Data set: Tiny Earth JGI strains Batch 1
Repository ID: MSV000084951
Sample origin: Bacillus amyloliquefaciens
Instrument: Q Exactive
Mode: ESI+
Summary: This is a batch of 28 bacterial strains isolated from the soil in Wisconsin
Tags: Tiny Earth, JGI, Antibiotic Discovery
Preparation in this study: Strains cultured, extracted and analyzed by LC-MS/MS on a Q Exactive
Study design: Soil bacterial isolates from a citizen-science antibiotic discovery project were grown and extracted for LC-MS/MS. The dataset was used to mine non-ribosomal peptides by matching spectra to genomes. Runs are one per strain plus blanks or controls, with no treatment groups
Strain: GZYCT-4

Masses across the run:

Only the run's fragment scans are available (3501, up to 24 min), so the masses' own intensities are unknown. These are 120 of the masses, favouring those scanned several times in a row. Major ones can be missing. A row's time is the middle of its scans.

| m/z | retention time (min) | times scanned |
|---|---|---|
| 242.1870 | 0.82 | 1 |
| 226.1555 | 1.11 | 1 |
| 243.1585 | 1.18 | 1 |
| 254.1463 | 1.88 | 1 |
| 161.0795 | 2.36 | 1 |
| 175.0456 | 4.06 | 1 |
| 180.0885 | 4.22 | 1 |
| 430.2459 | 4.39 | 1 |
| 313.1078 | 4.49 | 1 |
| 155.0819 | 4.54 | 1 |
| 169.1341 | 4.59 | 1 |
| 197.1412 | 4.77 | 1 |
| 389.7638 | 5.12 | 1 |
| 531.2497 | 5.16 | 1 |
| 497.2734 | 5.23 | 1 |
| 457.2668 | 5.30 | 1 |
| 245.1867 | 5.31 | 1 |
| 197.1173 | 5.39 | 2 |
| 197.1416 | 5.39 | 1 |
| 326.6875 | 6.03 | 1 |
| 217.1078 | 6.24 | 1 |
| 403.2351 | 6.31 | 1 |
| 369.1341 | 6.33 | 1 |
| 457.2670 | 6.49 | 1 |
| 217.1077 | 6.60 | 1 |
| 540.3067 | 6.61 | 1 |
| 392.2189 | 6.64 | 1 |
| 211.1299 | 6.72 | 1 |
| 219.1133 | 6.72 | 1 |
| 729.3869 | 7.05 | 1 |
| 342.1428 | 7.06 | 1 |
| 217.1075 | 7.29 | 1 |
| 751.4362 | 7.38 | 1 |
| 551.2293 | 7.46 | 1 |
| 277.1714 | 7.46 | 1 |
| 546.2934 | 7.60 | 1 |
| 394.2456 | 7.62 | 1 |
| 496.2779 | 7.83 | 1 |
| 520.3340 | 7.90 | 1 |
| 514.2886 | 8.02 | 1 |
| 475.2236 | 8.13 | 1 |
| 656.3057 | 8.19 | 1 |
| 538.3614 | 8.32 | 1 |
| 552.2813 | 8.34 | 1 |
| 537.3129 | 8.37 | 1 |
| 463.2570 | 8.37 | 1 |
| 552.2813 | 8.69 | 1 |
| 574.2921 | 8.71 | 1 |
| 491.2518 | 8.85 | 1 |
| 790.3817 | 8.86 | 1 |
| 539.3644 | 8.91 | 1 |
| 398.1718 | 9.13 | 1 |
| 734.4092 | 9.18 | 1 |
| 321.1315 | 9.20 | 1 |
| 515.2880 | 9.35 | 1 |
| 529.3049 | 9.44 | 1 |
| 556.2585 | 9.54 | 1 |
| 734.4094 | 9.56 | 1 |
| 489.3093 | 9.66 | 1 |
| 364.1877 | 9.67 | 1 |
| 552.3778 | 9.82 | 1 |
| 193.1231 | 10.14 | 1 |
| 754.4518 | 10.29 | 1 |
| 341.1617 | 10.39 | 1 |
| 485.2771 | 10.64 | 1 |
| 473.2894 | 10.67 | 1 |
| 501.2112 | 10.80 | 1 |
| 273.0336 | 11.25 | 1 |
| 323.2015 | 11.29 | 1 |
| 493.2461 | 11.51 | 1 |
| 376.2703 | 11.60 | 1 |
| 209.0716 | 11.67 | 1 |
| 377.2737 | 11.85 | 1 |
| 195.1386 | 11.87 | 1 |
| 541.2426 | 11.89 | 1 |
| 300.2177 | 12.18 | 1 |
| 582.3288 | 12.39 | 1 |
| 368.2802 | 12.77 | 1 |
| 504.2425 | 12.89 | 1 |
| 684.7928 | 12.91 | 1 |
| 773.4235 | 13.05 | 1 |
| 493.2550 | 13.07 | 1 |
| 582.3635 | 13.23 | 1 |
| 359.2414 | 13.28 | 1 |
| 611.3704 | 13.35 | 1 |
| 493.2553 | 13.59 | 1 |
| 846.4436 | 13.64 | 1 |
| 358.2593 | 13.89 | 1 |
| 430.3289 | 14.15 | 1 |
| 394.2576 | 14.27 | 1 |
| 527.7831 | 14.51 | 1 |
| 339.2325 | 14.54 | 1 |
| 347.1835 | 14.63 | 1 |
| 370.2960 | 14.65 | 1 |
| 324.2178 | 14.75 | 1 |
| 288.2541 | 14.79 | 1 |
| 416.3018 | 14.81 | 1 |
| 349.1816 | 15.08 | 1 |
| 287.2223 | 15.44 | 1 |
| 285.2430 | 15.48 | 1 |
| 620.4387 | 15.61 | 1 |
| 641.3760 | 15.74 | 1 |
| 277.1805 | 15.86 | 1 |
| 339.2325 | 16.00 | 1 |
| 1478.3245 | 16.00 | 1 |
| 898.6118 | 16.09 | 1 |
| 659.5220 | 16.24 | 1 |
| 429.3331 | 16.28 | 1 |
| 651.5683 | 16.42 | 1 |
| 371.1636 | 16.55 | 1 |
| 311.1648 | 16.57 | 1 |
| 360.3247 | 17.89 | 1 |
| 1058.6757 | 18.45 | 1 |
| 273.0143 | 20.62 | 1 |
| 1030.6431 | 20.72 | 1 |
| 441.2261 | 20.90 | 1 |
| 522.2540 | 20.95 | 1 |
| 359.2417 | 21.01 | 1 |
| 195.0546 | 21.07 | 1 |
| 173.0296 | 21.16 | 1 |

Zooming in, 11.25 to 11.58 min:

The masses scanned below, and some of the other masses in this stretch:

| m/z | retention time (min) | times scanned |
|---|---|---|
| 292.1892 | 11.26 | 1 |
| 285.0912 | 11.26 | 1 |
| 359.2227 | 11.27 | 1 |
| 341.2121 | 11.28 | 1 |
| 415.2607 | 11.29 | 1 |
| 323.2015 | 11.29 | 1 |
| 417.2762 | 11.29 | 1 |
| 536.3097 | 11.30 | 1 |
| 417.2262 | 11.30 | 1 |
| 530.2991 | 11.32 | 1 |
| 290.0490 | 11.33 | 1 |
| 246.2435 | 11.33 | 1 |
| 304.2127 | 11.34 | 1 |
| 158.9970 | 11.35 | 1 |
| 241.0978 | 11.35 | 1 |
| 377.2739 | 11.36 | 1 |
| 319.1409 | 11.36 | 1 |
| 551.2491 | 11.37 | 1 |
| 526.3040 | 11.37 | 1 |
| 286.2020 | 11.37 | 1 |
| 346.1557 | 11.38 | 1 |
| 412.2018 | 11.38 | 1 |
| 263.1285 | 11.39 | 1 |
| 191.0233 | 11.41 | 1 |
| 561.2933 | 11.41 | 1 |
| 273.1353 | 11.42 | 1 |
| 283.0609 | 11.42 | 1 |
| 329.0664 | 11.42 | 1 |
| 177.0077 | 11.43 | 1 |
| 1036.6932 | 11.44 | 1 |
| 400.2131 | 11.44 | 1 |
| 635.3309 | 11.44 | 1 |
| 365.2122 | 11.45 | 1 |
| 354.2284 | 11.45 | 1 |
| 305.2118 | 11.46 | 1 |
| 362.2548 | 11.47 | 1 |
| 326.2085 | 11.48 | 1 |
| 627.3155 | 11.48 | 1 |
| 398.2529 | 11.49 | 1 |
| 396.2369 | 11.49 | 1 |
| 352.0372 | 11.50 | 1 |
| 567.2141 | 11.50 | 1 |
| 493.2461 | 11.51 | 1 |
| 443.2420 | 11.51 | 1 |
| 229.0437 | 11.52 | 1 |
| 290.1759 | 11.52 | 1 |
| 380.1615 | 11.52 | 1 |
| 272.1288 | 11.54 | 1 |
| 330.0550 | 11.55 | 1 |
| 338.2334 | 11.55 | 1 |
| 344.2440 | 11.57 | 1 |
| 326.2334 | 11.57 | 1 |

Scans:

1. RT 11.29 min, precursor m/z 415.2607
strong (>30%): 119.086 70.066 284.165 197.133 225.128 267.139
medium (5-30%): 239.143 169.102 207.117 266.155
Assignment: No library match. Formula: undetermined. By mass alone: 169.102 C13H13+, 119.086 C9H11+.

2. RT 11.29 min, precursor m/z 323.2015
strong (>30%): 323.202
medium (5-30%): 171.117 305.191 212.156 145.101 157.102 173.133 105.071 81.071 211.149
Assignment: Level 4: C22H27O2+.
Annotated peaks: 323.202 C22H27O2+ (precursor) | 305.191 C22H25O+ (H2O lost) | 212.156 C16H20+• | 211.149 C16H19+ | 173.133 C13H17+ | 171.117 C13H15+ | 157.102 C12H13+ | 145.101 C11H13+ | 105.071 C8H9+ | 81.071 C6H9+

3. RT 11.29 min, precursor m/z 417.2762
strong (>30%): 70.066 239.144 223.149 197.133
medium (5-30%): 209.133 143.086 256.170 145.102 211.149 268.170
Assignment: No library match. Formula: undetermined. By mass alone: 145.102 C11H13+, 143.086 C11H11+.

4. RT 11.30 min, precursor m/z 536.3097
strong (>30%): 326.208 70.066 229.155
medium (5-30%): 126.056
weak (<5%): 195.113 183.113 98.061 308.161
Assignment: C26H42N5O7+; most likely C26H41N5O7 as [M+H]+. No structure assigned. (p = 1.00).
Possible structures for C26H41N5O7 [M+H]+ (probability): CC(C)CC(NC(=O)C1CCCN1C(=O)C1CCCN1C(=O)C(NC(=O)C1CCC(=O)N1)C(C)C)C(=O)O (in silico): 8% | CCC(C)C(NC(=O)C1CCCN1C(=O)C1CCCN1C(=O)C(NC(=O)C1CCC(=O)N1)C(C)C)C(=O)O (in silico): 5% | none of these: 87%
Annotated peaks: 326.208 C16H28N3O4+ | 229.155 C11H21N2O3+ | 195.113 C10H15N2O2+ | 183.113 C9H15N2O2+ | 126.056 C6H8NO2+ | 70.066 C4H8N+

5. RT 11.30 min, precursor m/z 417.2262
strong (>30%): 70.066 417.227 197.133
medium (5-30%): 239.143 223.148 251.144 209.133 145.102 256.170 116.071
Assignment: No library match. Formula: undetermined. By mass alone: 145.102 C11H13+, 116.071 C5H10NO2+.

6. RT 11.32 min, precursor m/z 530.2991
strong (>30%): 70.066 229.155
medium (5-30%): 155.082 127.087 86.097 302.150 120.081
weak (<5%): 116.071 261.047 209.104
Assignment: [M+H]+ of C27H39N5O6; a weak lead is CCC(C)C(NC(=O)C1CCCN1C(=O)C(Cc1ccccc1)NC(=O)C1CCCN1C(=O)CN)C(=O)O or something close to it. (p = 0.52). Class: Polypeptides.
Annotated peaks: 302.150 C16H20N3O3+ | 229.155 C11H21N2O3+ | 155.082 C7H11N2O2+ | 127.087 C6H11N2O+ | 120.081 C8H10N+ | 116.071 C5H10NO2+ | 86.097 C5H12N+ | 70.066 C4H8N+

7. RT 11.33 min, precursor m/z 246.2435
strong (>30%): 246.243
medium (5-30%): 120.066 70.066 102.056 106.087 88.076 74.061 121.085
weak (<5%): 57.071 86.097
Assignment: The ion is C14H32NO2+. (p = 0.96).
Annotated peaks: 246.243 C14H32NO2+ (precursor) | 57.071 C4H9+

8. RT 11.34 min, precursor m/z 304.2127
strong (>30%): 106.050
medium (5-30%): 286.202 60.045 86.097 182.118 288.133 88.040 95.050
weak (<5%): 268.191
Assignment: C15H30NO5+; most likely C15H29NO5 as [M+H]+. No structure assigned. (p = 0.94).
Annotated peaks: 286.202 C15H28NO4+ (H2O lost) | 268.191 C15H26NO3+ (2 H2O lost) | 106.050 C3H8NO3+ | 95.050 C6H7O+ | 88.040 C3H6NO2+ | 86.097 C5H12N+ | 60.045 C2H6NO+

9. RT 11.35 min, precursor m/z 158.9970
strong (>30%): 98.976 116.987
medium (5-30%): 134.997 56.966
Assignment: Reads as inorganic or metal-containing ion. (p = 0.80)

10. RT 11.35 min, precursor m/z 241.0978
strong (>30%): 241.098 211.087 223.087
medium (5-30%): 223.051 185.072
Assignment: C14H13N2O2+; most likely C14H12N2O2 as [M+H]+. No structure assigned. (p = 0.99).
Possible structures for C14H12N2O2 [M+H]+ (probability): 3-hydroxy-1-(9H-pyrido[3,4-b]indol-1-yl)propan-1-one, O=C(CCO)c1nccc2c1[nH]c1ccccc12 (in silico): 21% | none of these: 79%
Annotated peaks: 241.098 C14H13N2O2+ (precursor) | 223.087 C14H11N2O+ (H2O lost) | 211.087 C13H11N2O+ (CH2O lost) | 185.072 C11H9N2O+ (C3H4O lost)

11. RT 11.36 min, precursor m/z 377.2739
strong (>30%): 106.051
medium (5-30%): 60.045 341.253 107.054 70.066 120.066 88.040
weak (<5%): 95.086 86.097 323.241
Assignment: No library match. Formula: undetermined. Neutral losses: 2 H2O to 341.253. By mass alone: 120.066 C4H10NO3+, 106.051 C3H8NO3+, 88.040 C3H6NO2+.

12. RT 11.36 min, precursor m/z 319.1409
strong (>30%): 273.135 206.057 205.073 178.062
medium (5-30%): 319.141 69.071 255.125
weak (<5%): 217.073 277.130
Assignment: C15H19N4O4+; most likely C15H18N4O4 as [M+H]+. No structure assigned. (p = 0.99). Class: Carboxylic acids and derivatives.
Possible structures for C15H18N4O4 [M+H]+ (probability): CCC(C)C(NC(=O)c1ccc2nc(C)[nH]c(=O)c2n1)C(=O)O (in silico): 15% | none of these: 85%
Annotated peaks: 319.141 C15H19N4O4+ (precursor) | 277.130 C13H17N4O3+ (C2H2O lost) | 273.135 C14H17N4O2+ (CH2O2 lost) | 255.125 C14H15N4O+ (CH2O2 + H2O lost) | 217.073 C10H9N4O2+ | 206.057 C9H8N3O3+ | 205.073 C9H9N4O2+ | 178.062 C8H8N3O2+ | 69.071 C5H9+

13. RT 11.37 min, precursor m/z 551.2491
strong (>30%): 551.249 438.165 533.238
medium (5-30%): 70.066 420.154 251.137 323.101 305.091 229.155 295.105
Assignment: C27H36N4NaO7+; most likely C27H36N4O7 as [M+Na]+. No structure assigned. A better scan would help confirm this. (p = 0.78).
Annotated peaks: 551.249 C27H36N4NaO7+ (precursor) | 533.238 C27H34N4NaO6+ (H2O lost) | 438.165 C21H25N3NaO6+ | 420.154 C21H23N3NaO5+ | 305.091 C16H14N2NaO3+ | 295.105 C12H15N4O5+ | 251.137 C11H20N2NaO3+ | 229.155 C11H21N2O3+ | 70.066 C4H8N+

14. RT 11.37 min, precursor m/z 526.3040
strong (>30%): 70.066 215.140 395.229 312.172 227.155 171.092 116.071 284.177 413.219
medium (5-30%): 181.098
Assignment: Best ion formula, uncertain: C28H40N5O5+. (p = 0.68).
Annotated peaks: 413.219 C22H29N4O4+ | 395.229 C19H31N4O5+ | 312.172 C18H22N3O2+ | 284.177 C17H22N3O+ | 227.155 C15H19N2+ | 215.140 C10H19N2O3+ | 181.098 C9H13N2O2+ | 171.092 C11H11N2+ | 116.071 C5H10NO2+ | 70.066 C4H8N+

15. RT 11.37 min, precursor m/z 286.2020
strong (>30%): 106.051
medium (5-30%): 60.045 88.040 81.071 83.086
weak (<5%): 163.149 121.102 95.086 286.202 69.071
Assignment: Appears at about the same time as scan 8, and the two masses fit one molecule, C15H29NO5, as [M+H]+ there and [M+H-H2O]+ here. So this ion is probably C15H28NO4+.
Annotated peaks: 286.202 C15H28NO4+ (precursor) | 163.149 C12H19+ | 121.102 C9H13+ | 106.051 C3H8NO3+ | 95.086 C7H11+ | 88.040 C3H6NO2+ | 83.086 C6H11+ | 81.071 C6H9+ | 60.045 C2H6NO+

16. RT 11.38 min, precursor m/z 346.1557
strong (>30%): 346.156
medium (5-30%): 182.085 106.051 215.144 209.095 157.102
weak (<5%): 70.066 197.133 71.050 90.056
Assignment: Best ion formula, uncertain: C21H20N3O2+. A better scan would help confirm this. (p = 0.76).
Annotated peaks: 346.156 C21H20N3O2+ (precursor) | 209.095 C13H11N3+• | 197.133 C15H17+ | 182.085 C12H10N2+• | 157.102 C12H13+ | 90.056 C3H8NO2+ | 71.050 C4H7O+ | 70.066 C4H8N+

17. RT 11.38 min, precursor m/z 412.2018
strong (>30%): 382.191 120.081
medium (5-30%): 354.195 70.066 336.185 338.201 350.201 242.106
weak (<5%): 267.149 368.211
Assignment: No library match. Formula: undetermined. Neutral losses: CH2O to 382.191. By mass alone: 120.081 C8H10N+. Commonly read as 120.081 (phenylalanine immonium), though other structures fit.

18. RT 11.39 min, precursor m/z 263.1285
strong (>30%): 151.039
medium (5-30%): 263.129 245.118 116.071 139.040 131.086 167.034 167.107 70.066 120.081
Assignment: Precursor ion composition C15H19O4+; no structure assigned.
Annotated peaks: 263.129 C15H19O4+ (precursor) | 245.118 C15H17O3+ (H2O lost) | 167.107 C10H15O2+ (C5H4O2 lost) | 167.034 C8H7O4+ (C7H12 lost) | 151.039 C8H7O3+ | 139.040 C7H7O3+ | 131.086 C10H11+

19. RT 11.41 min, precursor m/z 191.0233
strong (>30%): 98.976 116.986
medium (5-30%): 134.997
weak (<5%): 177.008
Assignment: Reads as calcium adduct ion (CaC5H11O5+). (p = 0.88)

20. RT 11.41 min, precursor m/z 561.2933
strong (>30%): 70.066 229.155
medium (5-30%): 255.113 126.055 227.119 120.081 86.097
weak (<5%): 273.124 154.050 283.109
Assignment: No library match. Formula: undetermined. By mass alone: 126.055 C6H8NO2+, 120.081 C8H10N+, 86.097 C5H12N+.

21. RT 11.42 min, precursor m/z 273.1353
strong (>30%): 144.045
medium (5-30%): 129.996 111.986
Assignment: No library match. Ranked ion formulas (unconfirmed): C14H17N4O2+, score 0.68. Top candidate: [M+H]+ of C14H16N4O2.

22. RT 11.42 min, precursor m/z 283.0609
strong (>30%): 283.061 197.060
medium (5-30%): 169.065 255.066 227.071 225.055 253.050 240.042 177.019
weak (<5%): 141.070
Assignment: The ion is C16H11O5+. (p = 1.00).
Annotated peaks: 283.061 C16H11O5+ (precursor) | 255.066 C15H11O4+ (CO lost) | 253.050 C15H9O4+ (CH2O lost) | 240.042 C14H8O4+• | 227.071 C14H11O3+ (C2O2 lost) | 225.055 C14H9O3+ (C2H2O2 lost) | 197.060 C13H9O2+ (C3H2O3 lost) | 177.019 C9H5O4+ | 169.065 C12H9O+

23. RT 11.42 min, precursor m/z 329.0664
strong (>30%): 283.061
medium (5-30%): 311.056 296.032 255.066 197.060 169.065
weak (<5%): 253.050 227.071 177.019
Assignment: C17H13O7+; most likely C17H12O7 as [M+H]+. No structure assigned. (p = 0.96).
Annotated peaks: 311.056 C17H11O6+ (H2O lost) | 283.061 C16H11O5+ (CH2O2 lost) | 255.066 C15H11O4+ (C2H2O3 lost) | 253.050 C15H9O4+ (C2H4O3 lost) | 227.071 C14H11O3+ | 197.060 C13H9O2+ | 169.065 C12H9O+

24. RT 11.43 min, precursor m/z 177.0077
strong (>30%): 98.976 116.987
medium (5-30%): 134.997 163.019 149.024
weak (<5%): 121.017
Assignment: Reads as calcium adduct ion (CaC4H9O5+). (p = 0.91)

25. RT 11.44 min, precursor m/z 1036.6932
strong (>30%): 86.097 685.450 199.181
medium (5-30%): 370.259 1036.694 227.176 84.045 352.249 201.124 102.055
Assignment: C53H94N7O13+; most likely C53H93N7O13 as [M+H]+. No structure assigned. (p = 0.95). Class: Peptidomimetics.
Annotated peaks: 1036.694 C53H94N7O13+ (precursor) | 370.259 C16H32N7O3+ | 227.176 C12H23N2O2+ | 201.124 C9H17N2O3+ | 199.181 C11H23N2O+ | 102.055 C4H8NO2+ | 86.097 C5H12N+ | 84.045 C4H6NO+

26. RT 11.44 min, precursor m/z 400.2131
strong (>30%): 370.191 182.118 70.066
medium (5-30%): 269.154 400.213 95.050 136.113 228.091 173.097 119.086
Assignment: Best ion formula, uncertain: C23H30NO5+. (p = 0.59).
Annotated peaks: 400.213 C23H30NO5+ (precursor) | 269.154 C18H21O2+ | 182.118 C10H16NO2+ | 173.097 C12H13O+ | 136.113 C9H14N+ | 119.086 C9H11+ | 95.050 C6H7O+ | 70.066 C4H8N+

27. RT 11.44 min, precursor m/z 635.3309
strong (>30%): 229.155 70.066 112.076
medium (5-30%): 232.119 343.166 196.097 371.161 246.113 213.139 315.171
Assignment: C31H47N4O10+; most likely C31H46N4O10 as [M+H]+. No structure assigned. (p = 0.74).
Annotated peaks: 371.161 C20H23N2O5+ | 343.166 C19H23N2O4+ | 315.171 C18H23N2O3+ | 246.113 C14H16NO3+ | 232.119 C10H18NO5+ | 229.155 C11H21N2O3+ | 213.139 C14H17N2+ | 196.097 C10H14NO3+ | 112.076 C6H10NO+ | 70.066 C4H8N+

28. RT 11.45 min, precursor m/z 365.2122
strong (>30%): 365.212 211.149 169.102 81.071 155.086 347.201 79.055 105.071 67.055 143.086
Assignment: The ion is C24H29O3+. (p = 1.00).
Annotated peaks: 365.212 C24H29O3+ (precursor) | 347.201 C24H27O2+ (H2O lost) | 211.149 C16H19+ | 169.102 C13H13+ | 155.086 C12H11+ | 143.086 C11H11+ | 105.071 C8H9+ | 81.071 C6H9+ | 79.055 C6H7+ | 67.055 C5H7+

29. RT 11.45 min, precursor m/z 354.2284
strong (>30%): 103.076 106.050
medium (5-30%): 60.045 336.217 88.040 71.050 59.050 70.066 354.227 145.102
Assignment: The ion is C19H32NO5+. (p = 1.00).
Annotated peaks: 354.227 C19H32NO5+ (precursor) | 145.102 C11H13+ | 106.050 C3H8NO3+ | 103.076 C5H11O2+ | 88.040 C3H6NO2+ | 71.050 C4H7O+ | 70.066 C4H8N+ | 60.045 C2H6NO+ | 59.050 C3H7O+

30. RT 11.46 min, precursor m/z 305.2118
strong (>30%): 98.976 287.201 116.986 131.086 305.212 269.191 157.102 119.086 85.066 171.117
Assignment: C19H29O3+; most likely C19H28O3 as [M+H]+. No structure assigned. (p = 0.84).
Annotated peaks: 305.212 C19H29O3+ (precursor) | 287.201 C19H27O2+ (H2O lost) | 269.191 C19H25O+ (2 H2O lost) | 171.117 C13H15+ | 157.102 C12H13+ | 131.086 C10H11+ | 119.086 C9H11+ | 85.066 C5H9O+

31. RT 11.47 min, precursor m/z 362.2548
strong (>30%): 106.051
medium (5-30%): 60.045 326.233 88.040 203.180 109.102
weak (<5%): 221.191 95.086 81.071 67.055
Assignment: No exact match. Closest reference: 3-hydroxyhexadecanoyl serine, CCCCCCCCCCCCCC(O)CC(=O)NC(CO)C(=O)O ([M+H]+ 360.2744), shifted by +1.9793 (+O -CH2). So [M+H]+ of C18H35NO6. The link is tentative.
Annotated peaks: 326.233 C18H32NO4+ (2 H2O lost) | 221.191 C15H25O+ | 109.102 C8H13+ | 106.051 C3H8NO3+ | 95.086 C7H11+ | 88.040 C3H6NO2+ | 81.071 C6H9+ | 67.055 C5H7+ | 60.045 C2H6NO+

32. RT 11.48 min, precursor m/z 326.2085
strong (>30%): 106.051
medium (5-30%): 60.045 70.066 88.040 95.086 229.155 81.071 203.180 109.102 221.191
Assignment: C16H28N3O4+; most likely C16H27N3O4 as [M+H]+. No structure assigned. (p = 0.96). Class: Polypeptides.
Annotated peaks: 229.155 C11H21N2O3+ (C5H7NO lost) | 221.191 C15H25O+ | 203.180 C15H23+ | 109.102 C8H13+ | 106.051 C3H8NO3+ | 95.086 C7H11+ | 88.040 C3H6NO2+ | 81.071 C6H9+ | 70.066 C4H8N+ | 60.045 C2H6NO+

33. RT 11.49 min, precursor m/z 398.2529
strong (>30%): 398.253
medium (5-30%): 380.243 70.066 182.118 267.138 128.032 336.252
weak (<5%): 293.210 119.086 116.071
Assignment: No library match. Formula: undetermined. Neutral losses: H2O to 380.243. By mass alone: 119.086 C9H11+, 116.071 C5H10NO2+.

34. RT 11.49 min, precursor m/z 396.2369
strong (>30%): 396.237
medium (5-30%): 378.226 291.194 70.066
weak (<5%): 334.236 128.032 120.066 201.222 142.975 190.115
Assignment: C19H35NNaO6+; most likely C19H35NO6 as [M+Na]+. No structure assigned. (p = 0.95).
Possible structures for C19H35NO6 [M+Na]+ (probability): O=C(O)CCCCCCCCCCCCCCC(=O)NC(CO)C(=O)O (in silico): 15% | none of these: 85%
Annotated peaks: 396.237 C19H35NNaO6+ (precursor) | 378.226 C19H33NNaO5+ (H2O lost) | 334.236 C18H33NNaO3+ (CH2O3 lost) | 291.194 C16H28NaO3+ | 201.222 C13H29O+ | 128.032 C3H7NNaO3+ | 120.066 C4H10NO3+ | 70.066 C4H8N+

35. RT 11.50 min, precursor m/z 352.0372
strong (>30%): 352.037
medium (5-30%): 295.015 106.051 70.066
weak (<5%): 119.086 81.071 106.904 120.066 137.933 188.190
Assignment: The ion is C15H11N3NaO4S+. This ion alone may not settle the call.

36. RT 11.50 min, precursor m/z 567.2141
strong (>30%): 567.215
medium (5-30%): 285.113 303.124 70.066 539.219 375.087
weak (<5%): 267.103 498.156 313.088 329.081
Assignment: Best ion formula, uncertain: C33H31N2O7+. (p = 0.51).
Annotated peaks: 567.215 C33H31N2O7+ (precursor) | 539.219 C32H31N2O6+ (CO lost) | 498.156 C29H24NO7+ (C4H7N lost) | 375.087 C22H15O6+ | 329.081 C21H13O4+ | 303.124 C17H19O5+ | 285.113 C17H17O4+ | 267.103 C17H15O3+ | 70.066 C4H8N+

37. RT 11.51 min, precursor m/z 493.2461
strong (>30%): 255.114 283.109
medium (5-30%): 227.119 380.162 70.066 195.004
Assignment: Best ion formula, uncertain: C27H33N4O5+. This ion alone may not settle the call. (p = 0.90).
Annotated peaks: 380.162 C21H22N3O4+ | 283.109 C16H15N2O3+ | 255.114 C15H15N2O2+ | 227.119 C14H15N2O+ | 70.066 C4H8N+

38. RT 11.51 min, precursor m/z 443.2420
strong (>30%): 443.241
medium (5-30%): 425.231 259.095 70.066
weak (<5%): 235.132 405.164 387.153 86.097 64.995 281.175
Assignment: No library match. Formula: undetermined. Neutral losses: H2O to 425.231. By mass alone: 86.097 C5H12N+.

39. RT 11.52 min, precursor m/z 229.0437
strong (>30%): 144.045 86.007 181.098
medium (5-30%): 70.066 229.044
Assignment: [M+H]+ of C12H8N2OS, probably Indothiazinone, O=C(c1nccs1)c1c[nH]c2ccccc12. (p = 0.78). Class: Indoles and derivatives.
Possible structures for C12H8N2OS [M+H]+ (probability): Indothiazinone, O=C(c1nccs1)c1c[nH]c2ccccc12: 78% | none of these: 22%
Annotated peaks: 229.044 C12H9N2OS+ (precursor) | 144.045 C9H6NO+ (*C(=O)c1c[nH]c2ccccc12) | 86.007 C3H4NS+

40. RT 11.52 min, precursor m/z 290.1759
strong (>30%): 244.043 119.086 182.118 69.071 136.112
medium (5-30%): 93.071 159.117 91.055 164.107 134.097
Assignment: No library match. Formula: undetermined. By mass alone: 164.107 C10H14NO+, 159.117 C12H15+, 136.112 C9H14N+, 134.097 C9H12N+, 119.086 C9H11+, 93.071 C7H9+, 91.055 C7H7+. Commonly read as 91.055 (benzyl or tropylium), though other structures fit.

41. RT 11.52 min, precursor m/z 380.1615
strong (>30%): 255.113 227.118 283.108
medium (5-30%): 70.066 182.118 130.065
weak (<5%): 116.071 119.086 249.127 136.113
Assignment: C21H22N3O4+; most likely C21H21N3O4 as [M+H]+. No structure assigned. (p = 0.95).
Annotated peaks: 283.108 C16H15N2O3+ (C5H7NO lost) | 255.113 C15H15N2O2+ | 227.118 C14H15N2O+ | 182.118 C10H16NO2+ | 130.065 C9H8N+ | 119.086 C9H11+ | 116.071 C5H10NO2+ | 70.066 C4H8N+

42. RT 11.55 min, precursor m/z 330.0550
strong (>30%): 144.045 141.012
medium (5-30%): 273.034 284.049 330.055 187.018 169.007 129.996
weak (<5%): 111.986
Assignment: [M+H]+ of C15H11N3O4S, probably Indolokine A3, O=C(O)CNC(=O)c1csc(C(=O)c2c[nH]c3ccccc23)n1. (p = 0.79). Class: Carboxylic acids and derivatives.
Possible structures for C15H11N3O4S [M+H]+ (probability): Indolokine A3, O=C(O)CNC(=O)c1csc(C(=O)c2c[nH]c3ccccc23)n1: 79% | none of these: 21%
Annotated peaks: 330.055 C15H12N3O4S+ (precursor) | 284.049 C14H10N3O2S+ (CH2O2 lost) | 273.034 C13H9N2O3S+ (C2H3NO lost) | 169.007 C6H5N2O2S+ | 144.045 C9H6NO+ (*C(=O)c1c[nH]c2ccccc12) | 141.012 C5H5N2OS+ | 129.996 C4H4NO2S+

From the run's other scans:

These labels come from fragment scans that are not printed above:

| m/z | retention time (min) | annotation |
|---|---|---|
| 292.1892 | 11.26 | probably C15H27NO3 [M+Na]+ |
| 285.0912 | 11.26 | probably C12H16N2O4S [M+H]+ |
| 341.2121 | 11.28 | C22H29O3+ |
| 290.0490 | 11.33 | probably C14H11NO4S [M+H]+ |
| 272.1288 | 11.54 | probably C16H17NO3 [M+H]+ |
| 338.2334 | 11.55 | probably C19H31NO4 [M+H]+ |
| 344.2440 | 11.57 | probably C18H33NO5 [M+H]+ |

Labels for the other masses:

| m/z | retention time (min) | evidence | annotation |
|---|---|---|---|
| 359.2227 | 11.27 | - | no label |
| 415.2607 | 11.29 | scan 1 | no label |
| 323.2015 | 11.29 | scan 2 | C22H27O2+ |
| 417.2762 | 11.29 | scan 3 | no label |
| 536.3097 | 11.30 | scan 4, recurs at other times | probably C26H41N5O7 [M+H]+ (perhaps background, or a peak's tail) |
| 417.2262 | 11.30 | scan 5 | no label |
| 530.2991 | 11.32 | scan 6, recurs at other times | tentatively CCC(C)C(NC(=O)C1CCCN1C(=O)C(Cc1ccccc1)NC(=O)C1CCCN1C(=O)CN)C(=O)O or an isomer, C27H39N5O6 [M+H]+ (perhaps background, or a peak's tail) |
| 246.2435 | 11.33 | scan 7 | C14H32NO2+ |
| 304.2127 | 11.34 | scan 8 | probably C15H29NO5 [M+H]+ |
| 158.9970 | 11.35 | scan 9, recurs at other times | probably an inorganic or metal-containing ion (perhaps background, or a peak's tail) |
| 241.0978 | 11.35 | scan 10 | probably C14H12N2O2 [M+H]+ |
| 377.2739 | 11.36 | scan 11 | no label |
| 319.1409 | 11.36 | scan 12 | probably C15H18N4O4 [M+H]+ |
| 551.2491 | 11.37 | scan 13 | probably C27H36N4O7 [M+Na]+ |
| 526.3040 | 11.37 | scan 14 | tentatively C28H40N5O5+ |
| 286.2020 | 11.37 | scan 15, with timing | probably [M+H-H2O]+ of the molecule that gives 304.2127 (C15H29NO5) |
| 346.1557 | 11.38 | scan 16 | tentatively C21H20N3O2+ |
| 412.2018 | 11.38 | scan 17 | no label |
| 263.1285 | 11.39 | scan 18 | C15H19O4+ |
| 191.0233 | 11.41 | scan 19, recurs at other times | probably a calcium adduct ion (perhaps background, or a peak's tail) |
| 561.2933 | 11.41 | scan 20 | no label |
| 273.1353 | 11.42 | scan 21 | no label |
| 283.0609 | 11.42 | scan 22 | C16H11O5+ |
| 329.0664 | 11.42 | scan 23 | probably C17H12O7 [M+H]+ |
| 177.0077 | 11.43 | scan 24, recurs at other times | probably a calcium adduct ion (perhaps background, or a peak's tail) |
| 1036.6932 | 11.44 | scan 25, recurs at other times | probably C53H93N7O13 [M+H]+ (perhaps background, or a peak's tail) |
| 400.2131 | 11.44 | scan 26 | tentatively C23H30NO5+ |
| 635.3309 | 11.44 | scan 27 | probably C31H46N4O10 [M+H]+ |
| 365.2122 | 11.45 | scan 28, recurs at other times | C24H29O3+ (perhaps background, or a peak's tail) |
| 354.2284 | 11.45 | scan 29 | C19H32NO5+ |
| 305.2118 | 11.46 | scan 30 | probably C19H28O3 [M+H]+ |
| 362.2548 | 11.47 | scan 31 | probably C18H35NO6 [M+H]+ |
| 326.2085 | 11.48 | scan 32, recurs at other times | probably C16H27N3O4 [M+H]+ (perhaps background, or a peak's tail) |
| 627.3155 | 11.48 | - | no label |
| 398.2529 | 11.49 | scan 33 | no label |
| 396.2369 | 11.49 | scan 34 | probably C19H35NO6 [M+Na]+ |
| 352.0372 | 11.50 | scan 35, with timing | probably [M+Na]+ of the molecule that gives 330.0550 (likely Indolokine A3) |
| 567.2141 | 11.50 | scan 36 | tentatively C33H31N2O7+ |
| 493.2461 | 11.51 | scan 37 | tentatively C27H33N4O5+ |
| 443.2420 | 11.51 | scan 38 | no label |
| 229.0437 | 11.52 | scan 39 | likely Indothiazinone, C12H8N2OS [M+H]+ |
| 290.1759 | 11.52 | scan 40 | no label |
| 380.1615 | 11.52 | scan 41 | probably C21H21N3O4 [M+H]+ |
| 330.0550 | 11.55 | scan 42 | likely Indolokine A3, C15H11N3O4S [M+H]+ |
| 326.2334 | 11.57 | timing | probably [M+H-H2O]+ of the molecule that gives 344.2440 (C18H33NO5) |

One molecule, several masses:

- At 11.34 min, 2 masses probably come from one molecule, C15H29NO5: 304.2127 [M+H]+ and 286.2020 [M+H-H2O]+.
- At 11.55 min, 2 masses probably come from one molecule, likely Indolokine A3 (C15H11N3O4S): 330.0550 [M+H]+ and 352.0372 [M+Na]+.
- At 11.57 min, 2 masses probably come from one molecule, C18H33NO5: 344.2440 [M+H]+ and 326.2334 [M+H-H2O]+.